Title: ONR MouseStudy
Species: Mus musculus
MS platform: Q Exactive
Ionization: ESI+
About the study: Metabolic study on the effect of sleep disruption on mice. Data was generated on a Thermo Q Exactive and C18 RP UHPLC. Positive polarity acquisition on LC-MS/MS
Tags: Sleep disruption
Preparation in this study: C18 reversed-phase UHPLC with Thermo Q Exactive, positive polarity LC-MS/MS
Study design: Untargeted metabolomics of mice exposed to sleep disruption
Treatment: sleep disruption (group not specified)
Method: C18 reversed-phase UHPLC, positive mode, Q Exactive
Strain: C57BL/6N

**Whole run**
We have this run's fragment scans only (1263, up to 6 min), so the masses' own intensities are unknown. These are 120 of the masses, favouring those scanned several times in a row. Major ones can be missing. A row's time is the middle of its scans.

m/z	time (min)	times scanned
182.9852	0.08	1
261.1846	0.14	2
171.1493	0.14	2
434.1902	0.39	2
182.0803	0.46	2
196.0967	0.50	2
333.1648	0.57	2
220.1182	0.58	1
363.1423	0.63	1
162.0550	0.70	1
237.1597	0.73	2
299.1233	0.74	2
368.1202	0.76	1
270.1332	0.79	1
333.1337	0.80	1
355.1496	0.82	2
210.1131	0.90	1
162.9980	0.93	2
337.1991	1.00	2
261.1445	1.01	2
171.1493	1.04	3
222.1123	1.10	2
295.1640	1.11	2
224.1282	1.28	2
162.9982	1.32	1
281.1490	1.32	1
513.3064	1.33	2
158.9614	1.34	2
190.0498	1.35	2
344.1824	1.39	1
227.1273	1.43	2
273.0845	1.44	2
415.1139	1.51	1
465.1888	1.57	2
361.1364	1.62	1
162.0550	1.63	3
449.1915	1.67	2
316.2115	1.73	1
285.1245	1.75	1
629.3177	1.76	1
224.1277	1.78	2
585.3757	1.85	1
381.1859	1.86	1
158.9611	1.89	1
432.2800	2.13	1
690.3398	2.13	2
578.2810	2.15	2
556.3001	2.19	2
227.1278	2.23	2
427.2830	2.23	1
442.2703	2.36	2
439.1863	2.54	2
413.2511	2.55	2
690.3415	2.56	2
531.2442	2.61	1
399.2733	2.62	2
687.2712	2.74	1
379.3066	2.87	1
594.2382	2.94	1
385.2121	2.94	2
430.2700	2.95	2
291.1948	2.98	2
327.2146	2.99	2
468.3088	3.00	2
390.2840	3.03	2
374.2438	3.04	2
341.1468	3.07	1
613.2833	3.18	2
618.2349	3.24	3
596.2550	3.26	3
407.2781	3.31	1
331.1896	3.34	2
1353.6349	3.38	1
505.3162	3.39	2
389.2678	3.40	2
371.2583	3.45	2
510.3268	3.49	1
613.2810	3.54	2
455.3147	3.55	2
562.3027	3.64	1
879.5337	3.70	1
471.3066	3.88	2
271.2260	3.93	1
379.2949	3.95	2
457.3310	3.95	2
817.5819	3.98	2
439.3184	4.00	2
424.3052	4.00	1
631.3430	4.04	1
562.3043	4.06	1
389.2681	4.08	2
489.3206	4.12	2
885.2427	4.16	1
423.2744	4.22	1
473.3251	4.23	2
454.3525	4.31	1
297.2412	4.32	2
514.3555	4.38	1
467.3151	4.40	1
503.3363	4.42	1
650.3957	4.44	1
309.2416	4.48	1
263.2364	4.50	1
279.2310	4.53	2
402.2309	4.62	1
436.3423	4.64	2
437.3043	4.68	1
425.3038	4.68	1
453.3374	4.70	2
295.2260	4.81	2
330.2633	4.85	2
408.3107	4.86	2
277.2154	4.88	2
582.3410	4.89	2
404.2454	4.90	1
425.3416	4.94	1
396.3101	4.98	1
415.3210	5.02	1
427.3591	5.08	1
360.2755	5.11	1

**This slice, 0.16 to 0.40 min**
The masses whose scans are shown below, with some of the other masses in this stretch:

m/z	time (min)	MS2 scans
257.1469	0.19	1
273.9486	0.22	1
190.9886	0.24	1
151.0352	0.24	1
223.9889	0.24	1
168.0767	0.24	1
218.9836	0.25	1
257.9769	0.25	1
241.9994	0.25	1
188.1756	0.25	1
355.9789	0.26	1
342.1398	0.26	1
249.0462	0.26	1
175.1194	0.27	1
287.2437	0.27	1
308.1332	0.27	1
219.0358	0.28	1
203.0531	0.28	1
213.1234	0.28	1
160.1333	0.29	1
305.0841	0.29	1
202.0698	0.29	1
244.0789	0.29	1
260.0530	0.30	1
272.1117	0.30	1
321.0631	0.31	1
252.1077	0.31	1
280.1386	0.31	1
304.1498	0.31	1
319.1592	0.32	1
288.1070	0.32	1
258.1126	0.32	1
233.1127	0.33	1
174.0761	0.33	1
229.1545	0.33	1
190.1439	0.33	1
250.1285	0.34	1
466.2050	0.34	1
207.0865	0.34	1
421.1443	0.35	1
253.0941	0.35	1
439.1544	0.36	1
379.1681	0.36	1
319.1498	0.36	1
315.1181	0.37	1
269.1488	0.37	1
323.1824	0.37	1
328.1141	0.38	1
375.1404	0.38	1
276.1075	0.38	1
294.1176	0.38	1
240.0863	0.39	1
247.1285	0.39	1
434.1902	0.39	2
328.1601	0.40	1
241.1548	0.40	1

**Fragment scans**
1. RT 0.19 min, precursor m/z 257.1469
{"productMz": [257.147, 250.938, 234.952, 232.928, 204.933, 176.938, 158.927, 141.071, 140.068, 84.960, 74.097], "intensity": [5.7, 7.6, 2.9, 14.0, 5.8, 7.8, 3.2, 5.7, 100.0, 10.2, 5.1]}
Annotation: Assigned ions: 140.068 C5H11NNaO2+, 74.097 C4H12N+. The ion is C10H22N2NaO4+. (p = 0.96)

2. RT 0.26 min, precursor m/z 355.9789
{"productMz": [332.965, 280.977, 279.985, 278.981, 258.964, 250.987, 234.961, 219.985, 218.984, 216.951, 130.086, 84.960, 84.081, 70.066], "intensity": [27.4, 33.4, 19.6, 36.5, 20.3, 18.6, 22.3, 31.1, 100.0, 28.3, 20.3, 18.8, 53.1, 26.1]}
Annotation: Low-mass fragments fit 84.081 C5H10N+, 70.066 C4H8N+. Often a marker: 84.081 (lysine or pipecolate immonium), 70.066 (proline immonium); isomers are possible.

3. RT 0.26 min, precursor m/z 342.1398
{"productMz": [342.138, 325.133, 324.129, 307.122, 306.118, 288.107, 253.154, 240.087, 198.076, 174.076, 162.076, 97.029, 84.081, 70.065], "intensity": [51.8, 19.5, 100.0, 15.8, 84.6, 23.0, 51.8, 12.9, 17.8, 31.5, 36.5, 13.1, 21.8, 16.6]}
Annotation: Assigned ions: 324.129 C12H22NO9+, 306.118 C12H20NO8+, 288.107 C12H18NO7+, 174.076 C7H12NO4+, 162.076 C6H12NO4+, 84.081 C5H10N+. Ion C12H24NO10+, likely [M+H]+ of C12H23NO10; structure open. (p = 0.96)

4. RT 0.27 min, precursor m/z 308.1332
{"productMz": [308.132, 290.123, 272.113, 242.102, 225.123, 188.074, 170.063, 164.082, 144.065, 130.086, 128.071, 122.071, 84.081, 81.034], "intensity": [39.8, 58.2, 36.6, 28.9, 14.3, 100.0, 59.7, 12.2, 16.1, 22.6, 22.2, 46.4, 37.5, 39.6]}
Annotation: Ion C12H22NO8+, likely [M+H]+ of C12H21NO8; structure open. This scan alone may not settle the call. (p = 0.72)

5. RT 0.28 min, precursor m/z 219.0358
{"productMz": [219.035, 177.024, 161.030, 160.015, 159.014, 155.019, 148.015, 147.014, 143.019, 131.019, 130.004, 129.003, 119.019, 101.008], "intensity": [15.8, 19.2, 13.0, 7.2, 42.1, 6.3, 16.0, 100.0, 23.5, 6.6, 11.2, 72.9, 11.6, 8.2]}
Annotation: Losses from the precursor: C2H2O to 177.024, C2H4O2 to 159.014.

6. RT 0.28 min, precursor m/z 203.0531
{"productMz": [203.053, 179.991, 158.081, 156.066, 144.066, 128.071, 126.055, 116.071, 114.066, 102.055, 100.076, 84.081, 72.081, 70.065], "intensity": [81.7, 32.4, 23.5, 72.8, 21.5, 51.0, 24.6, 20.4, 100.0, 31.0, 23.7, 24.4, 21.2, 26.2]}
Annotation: Unknown.

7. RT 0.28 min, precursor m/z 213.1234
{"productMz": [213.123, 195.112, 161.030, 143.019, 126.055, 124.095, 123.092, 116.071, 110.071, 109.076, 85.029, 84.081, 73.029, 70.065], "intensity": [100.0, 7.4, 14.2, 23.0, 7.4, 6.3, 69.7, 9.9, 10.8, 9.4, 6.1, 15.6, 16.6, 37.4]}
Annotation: Fragments: 123.092 C7H11N2+, 73.029 C3H5O2+, 70.065 C4H8N+. Ion C10H17N2O3+, likely [M+H]+ of C10H16N2O3; structure open. (p = 0.74).
Structure candidates for C10H16N2O3 [M+H]+, most likely first: Pro-Pro, O=C(O)C1CCCN1C(=O)C1CCCN1: 0.49; other: 0.51

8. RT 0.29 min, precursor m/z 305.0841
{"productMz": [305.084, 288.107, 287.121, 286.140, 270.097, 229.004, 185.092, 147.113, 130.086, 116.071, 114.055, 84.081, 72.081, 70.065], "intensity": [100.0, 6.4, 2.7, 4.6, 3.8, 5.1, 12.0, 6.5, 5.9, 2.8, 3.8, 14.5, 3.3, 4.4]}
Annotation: Low-mass fragments fit 116.071 C5H10NO2+, 114.055 C5H8NO2+, 84.081 C5H10N+, 72.081 C4H10N+, 70.065 C4H8N+. Often a marker: 84.081 (lysine or pipecolate immonium), 70.065 (proline immonium); isomers are possible.

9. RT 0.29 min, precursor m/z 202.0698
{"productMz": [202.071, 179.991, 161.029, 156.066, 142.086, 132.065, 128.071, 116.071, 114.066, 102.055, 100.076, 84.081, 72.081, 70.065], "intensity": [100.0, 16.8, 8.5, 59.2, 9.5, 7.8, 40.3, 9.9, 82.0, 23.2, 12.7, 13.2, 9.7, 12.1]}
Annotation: Fragments: 156.066 C7H10NO3+, 128.071 C6H10NO2+. Ion C8H12NO5+, likely [M+H]+ of C8H11NO5; structure open. (p = 0.74)

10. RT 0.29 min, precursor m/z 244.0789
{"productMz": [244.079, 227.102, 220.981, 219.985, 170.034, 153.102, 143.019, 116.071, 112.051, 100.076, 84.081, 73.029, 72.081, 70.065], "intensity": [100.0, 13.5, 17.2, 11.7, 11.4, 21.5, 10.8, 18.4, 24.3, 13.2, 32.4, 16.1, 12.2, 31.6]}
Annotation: Fragments: 84.081 C5H10N+, 70.065 C4H8N+. Tentative composition C8H15NNaO6+. (p = 0.54)

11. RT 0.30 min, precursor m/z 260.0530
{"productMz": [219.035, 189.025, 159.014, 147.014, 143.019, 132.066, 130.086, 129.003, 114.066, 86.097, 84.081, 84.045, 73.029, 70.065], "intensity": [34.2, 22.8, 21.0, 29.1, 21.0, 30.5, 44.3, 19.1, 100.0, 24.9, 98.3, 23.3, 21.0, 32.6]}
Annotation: Tentative composition C6H15NO8P+. This scan alone may not settle the call.

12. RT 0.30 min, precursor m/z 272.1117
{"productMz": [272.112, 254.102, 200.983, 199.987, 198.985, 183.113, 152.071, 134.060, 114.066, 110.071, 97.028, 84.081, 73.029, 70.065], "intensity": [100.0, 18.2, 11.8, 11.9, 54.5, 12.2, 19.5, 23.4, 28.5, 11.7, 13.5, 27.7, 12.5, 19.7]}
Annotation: Tentative composition C12H18NO6+. This scan alone may not settle the call. (p = 0.76)

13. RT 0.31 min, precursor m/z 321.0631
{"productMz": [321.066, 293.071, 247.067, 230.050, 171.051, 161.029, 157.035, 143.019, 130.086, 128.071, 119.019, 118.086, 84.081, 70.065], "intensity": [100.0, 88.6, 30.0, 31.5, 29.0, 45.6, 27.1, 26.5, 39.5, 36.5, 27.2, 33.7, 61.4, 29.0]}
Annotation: Low-mass fragments fit 118.086 C5H12NO2+, 84.081 C5H10N+, 70.065 C4H8N+. Often a marker: 84.081 (lysine or pipecolate immonium), 70.065 (proline immonium); isomers are possible.

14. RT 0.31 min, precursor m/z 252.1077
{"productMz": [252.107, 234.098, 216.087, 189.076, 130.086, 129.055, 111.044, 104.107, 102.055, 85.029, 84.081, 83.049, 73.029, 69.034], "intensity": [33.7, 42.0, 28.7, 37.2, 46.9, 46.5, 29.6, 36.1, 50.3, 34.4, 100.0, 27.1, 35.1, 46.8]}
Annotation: Peaks explained: 130.086 C6H12NO2+, 102.055 C4H8NO2+, 84.081 C5H10N+, 69.034 C4H5O+. Tentative composition C9H18NO7+. (p = 0.80).
Structure candidates for C9H17NO7 [M+H]+, most likely first: N-(1-deoxy-fructopyranos-1-yl)-alanine betaine, CC(NCC1(O)OCC(O)C(O)C1O)C(=O)O: 0.05; CC1OC(O)C(O)C(NC(=O)C(O)CO)C1O: 0.04; N-(1-Deoxy-1-fructosyl)alanine, CC(NCC1(O)OC(CO)C(O)C1O)C(=O)O: 0.04; other: 0.87

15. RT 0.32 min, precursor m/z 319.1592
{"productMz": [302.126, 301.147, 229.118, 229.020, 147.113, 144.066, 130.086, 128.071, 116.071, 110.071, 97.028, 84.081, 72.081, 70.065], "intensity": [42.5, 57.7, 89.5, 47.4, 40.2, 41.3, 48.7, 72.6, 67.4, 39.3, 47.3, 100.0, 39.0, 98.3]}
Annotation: Low-mass fragments fit 144.066 C6H10NO3+, 116.071 C5H10NO2+, 84.081 C5H10N+, 72.081 C4H10N+, 70.065 C4H8N+. Often a marker: 84.081 (lysine or pipecolate immonium), 70.065 (proline immonium); isomers are possible.

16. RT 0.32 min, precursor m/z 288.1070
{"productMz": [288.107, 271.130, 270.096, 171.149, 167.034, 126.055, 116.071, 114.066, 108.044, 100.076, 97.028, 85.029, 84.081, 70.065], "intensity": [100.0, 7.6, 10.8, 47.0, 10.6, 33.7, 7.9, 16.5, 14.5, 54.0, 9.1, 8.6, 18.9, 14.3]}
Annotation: Tentative composition C10H19NNaO7+. This ion alone may not settle the call. (p = 0.69)

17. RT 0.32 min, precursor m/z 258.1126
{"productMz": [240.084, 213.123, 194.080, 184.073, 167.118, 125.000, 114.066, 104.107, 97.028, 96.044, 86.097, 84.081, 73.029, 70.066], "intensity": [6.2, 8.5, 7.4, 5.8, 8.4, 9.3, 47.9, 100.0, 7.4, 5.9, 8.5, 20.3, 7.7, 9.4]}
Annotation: Low-mass fragments fit 104.107 C5H14NO+, 86.097 C5H12N+, 84.081 C5H10N+, 73.029 C3H5O2+, 70.066 C4H8N+. Often a marker: 104.107 (choline), 84.081 (lysine or pipecolate immonium); isomers are possible.

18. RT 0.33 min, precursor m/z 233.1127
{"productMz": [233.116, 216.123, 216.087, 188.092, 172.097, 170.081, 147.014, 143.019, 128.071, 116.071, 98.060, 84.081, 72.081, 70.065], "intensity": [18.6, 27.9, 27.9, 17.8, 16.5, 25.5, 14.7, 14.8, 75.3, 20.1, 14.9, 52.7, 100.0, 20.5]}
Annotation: Fragments: 216.087 C9H14NO5+, 170.081 C8H12NO3+, 128.071 C6H10NO2+, 84.081 C5H10N+, 72.081 C4H10N+, 70.065 C4H8N+. Ion C9H17N2O5+, likely [M+H]+ of C9H16N2O5; structure open. (p = 0.92)

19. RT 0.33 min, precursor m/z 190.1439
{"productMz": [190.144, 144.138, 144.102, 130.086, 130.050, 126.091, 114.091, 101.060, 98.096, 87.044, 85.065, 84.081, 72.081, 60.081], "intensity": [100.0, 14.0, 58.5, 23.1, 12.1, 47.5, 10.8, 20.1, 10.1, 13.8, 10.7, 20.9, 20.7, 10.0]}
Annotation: Ion C9H20NO3+, likely [M+H]+ of C9H19NO3; structure open. This scan alone may not settle the call. (p = 0.87)

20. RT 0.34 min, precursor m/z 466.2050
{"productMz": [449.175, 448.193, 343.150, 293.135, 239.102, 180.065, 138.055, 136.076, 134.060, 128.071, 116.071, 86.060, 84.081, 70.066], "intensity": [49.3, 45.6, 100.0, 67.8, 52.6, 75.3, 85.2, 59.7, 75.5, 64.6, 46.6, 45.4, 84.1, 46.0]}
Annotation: Tentative formulas, best first: C19H36N3O6S2+, score 0.10. Losses from the precursor: H2O to 448.193. Low-mass fragments fit 136.076 C8H10NO+, 116.071 C5H10NO2+, 86.060 C4H8NO+, 84.081 C5H10N+, 70.066 C4H8N+. Often a marker: 136.076 (tyrosine immonium), 84.081 (lysine or pipecolate immonium), 70.066 (proline immonium); isomers are possible.

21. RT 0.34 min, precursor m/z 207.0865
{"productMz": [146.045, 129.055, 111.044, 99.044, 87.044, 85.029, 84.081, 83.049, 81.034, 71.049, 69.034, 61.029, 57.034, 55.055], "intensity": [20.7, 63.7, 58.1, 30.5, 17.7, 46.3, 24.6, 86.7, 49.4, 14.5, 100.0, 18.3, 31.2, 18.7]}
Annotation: Peaks explained: 129.055 C6H9O3+, 111.044 C6H7O2+, 83.049 C5H7O+, 69.034 C4H5O+. Level 4: C8H15O6+.

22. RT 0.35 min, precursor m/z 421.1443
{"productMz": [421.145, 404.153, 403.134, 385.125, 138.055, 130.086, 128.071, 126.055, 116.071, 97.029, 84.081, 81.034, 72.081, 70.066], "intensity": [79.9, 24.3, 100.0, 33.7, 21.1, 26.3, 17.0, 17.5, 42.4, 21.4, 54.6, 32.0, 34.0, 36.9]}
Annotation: Tentative formulas, best first: C16H25N2O11+, score 0.75. Top candidate: [M+H]+ of C16H24N2O11. Assuming C16H25N2O11+: fragments: 403.134 C16H23N2O10+, 116.071 C5H10NO2+, 84.081 C5H10N+. Losses from the precursor: H2O to 403.134, 2 H2O to 385.125.

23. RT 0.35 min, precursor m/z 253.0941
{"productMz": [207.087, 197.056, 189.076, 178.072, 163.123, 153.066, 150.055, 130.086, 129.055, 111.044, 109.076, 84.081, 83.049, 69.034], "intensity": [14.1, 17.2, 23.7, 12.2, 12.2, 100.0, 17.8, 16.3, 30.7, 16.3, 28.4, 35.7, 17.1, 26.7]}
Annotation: Ion C10H13N4O4+, likely [M+H]+ of C10H12N4O4; structure open. This scan alone may not settle the call. (p = 0.77).
Structure candidates for C10H12N4O4 [M+H]+, most likely first: Deoxyinosine, O=c1[nH]cnc2c1ncn2C1CC(O)C(CO)O1: 0.13; other: 0.87

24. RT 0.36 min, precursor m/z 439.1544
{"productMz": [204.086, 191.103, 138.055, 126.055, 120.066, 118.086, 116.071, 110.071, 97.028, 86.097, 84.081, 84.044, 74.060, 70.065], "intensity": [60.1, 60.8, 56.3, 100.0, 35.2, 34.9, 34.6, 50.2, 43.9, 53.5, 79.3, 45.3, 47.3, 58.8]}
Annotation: Fragments: 191.103 C7H15N2O4+, 126.055 C6H8NO2+, 84.081 C5H10N+. Tentative composition C16H27N2O12+. (p = 0.70)

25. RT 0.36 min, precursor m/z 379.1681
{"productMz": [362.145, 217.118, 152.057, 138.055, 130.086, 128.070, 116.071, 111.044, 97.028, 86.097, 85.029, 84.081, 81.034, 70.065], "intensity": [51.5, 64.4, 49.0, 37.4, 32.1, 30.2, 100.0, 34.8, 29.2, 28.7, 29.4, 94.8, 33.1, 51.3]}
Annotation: Tentative composition C15H27N2O9+. This scan alone may not settle the call. (p = 0.61)

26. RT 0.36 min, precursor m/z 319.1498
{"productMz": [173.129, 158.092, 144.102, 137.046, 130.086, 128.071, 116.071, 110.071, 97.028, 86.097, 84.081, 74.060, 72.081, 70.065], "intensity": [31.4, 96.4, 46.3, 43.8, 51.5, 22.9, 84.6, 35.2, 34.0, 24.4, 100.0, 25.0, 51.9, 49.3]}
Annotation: Ion C13H23N2O7+, likely [M+H]+ of C13H22N2O7; structure open. This scan alone may not settle the call. (p = 0.91)

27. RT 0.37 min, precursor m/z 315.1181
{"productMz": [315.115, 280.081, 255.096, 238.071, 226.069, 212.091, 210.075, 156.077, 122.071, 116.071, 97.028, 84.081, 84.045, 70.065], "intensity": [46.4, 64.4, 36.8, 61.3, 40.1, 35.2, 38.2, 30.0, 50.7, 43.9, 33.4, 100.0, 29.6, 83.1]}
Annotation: Tentative formulas, best first: C13H19N2O7+, score 0.88. Top candidate: [M+H]+ of C13H18N2O7. Assuming C13H19N2O7+: assigned product ions: 280.081 C13H14NO6+, 84.081 C5H10N+, 70.065 C4H8N+. Losses from the precursor: H2O + NH3 to 280.081, C2H4O2 to 255.096.

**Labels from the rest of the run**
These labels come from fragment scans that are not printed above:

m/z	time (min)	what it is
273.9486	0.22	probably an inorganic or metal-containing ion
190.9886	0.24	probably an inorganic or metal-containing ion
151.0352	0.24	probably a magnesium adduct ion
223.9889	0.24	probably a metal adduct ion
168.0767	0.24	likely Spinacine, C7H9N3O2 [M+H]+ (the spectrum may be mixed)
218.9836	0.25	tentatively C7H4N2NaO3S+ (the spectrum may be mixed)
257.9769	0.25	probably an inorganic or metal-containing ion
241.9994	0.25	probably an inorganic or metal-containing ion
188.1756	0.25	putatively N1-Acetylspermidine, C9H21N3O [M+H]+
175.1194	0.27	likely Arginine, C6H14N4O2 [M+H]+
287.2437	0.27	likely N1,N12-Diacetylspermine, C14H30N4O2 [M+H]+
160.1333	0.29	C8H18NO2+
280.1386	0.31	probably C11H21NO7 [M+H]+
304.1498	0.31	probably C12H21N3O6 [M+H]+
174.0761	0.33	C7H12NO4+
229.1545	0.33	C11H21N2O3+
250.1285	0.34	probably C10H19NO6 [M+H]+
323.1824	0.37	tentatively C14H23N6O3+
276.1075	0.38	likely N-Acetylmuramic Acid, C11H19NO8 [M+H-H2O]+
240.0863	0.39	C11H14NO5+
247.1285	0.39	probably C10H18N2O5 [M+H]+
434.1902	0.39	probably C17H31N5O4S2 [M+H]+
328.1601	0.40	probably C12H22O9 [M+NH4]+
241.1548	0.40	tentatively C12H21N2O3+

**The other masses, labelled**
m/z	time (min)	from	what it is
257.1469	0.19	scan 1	C10H22N2NaO4+
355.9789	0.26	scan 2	unknown
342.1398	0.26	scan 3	probably C12H23NO10 [M+H]+
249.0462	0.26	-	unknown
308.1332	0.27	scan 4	probably C12H21NO8 [M+H]+
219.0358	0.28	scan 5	unknown
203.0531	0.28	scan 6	unknown
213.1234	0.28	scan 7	probably C10H16N2O3 [M+H]+
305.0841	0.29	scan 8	unknown
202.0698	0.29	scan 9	probably C8H11NO5 [M+H]+
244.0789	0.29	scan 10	tentatively C8H15NNaO6+
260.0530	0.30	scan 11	tentatively C6H15NO8P+
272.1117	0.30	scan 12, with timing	tentatively C12H18NO6+, though it may just be [M+Na]+ of the molecule that gives 250.1285 (C10H19NO6)
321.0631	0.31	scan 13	unknown
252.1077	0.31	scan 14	tentatively C9H18NO7+
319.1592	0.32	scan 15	unknown
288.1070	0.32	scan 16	tentatively C10H19NNaO7+
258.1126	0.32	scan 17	unknown
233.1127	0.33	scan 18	probably C9H16N2O5 [M+H]+
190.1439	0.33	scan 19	probably C9H19NO3 [M+H]+
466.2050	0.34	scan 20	unknown
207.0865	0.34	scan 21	C8H15O6+
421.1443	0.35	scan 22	unknown
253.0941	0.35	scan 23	probably C10H12N4O4 [M+H]+
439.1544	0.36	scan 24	tentatively C16H27N2O12+
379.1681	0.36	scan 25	tentatively C15H27N2O9+
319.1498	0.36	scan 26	probably C13H22N2O7 [M+H]+
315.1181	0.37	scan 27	unknown
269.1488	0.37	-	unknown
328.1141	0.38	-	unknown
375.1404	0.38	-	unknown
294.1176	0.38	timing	probably [M+H]+ of the molecule that gives 276.1075 (likely N-Acetylmuramic Acid)

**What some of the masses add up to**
- At 0.38 min, 2 masses probably come from one molecule, likely N-Acetylmuramic Acid (C11H19NO8): 276.1075 [M+H-H2O]+ and 294.1176 [M+H]+.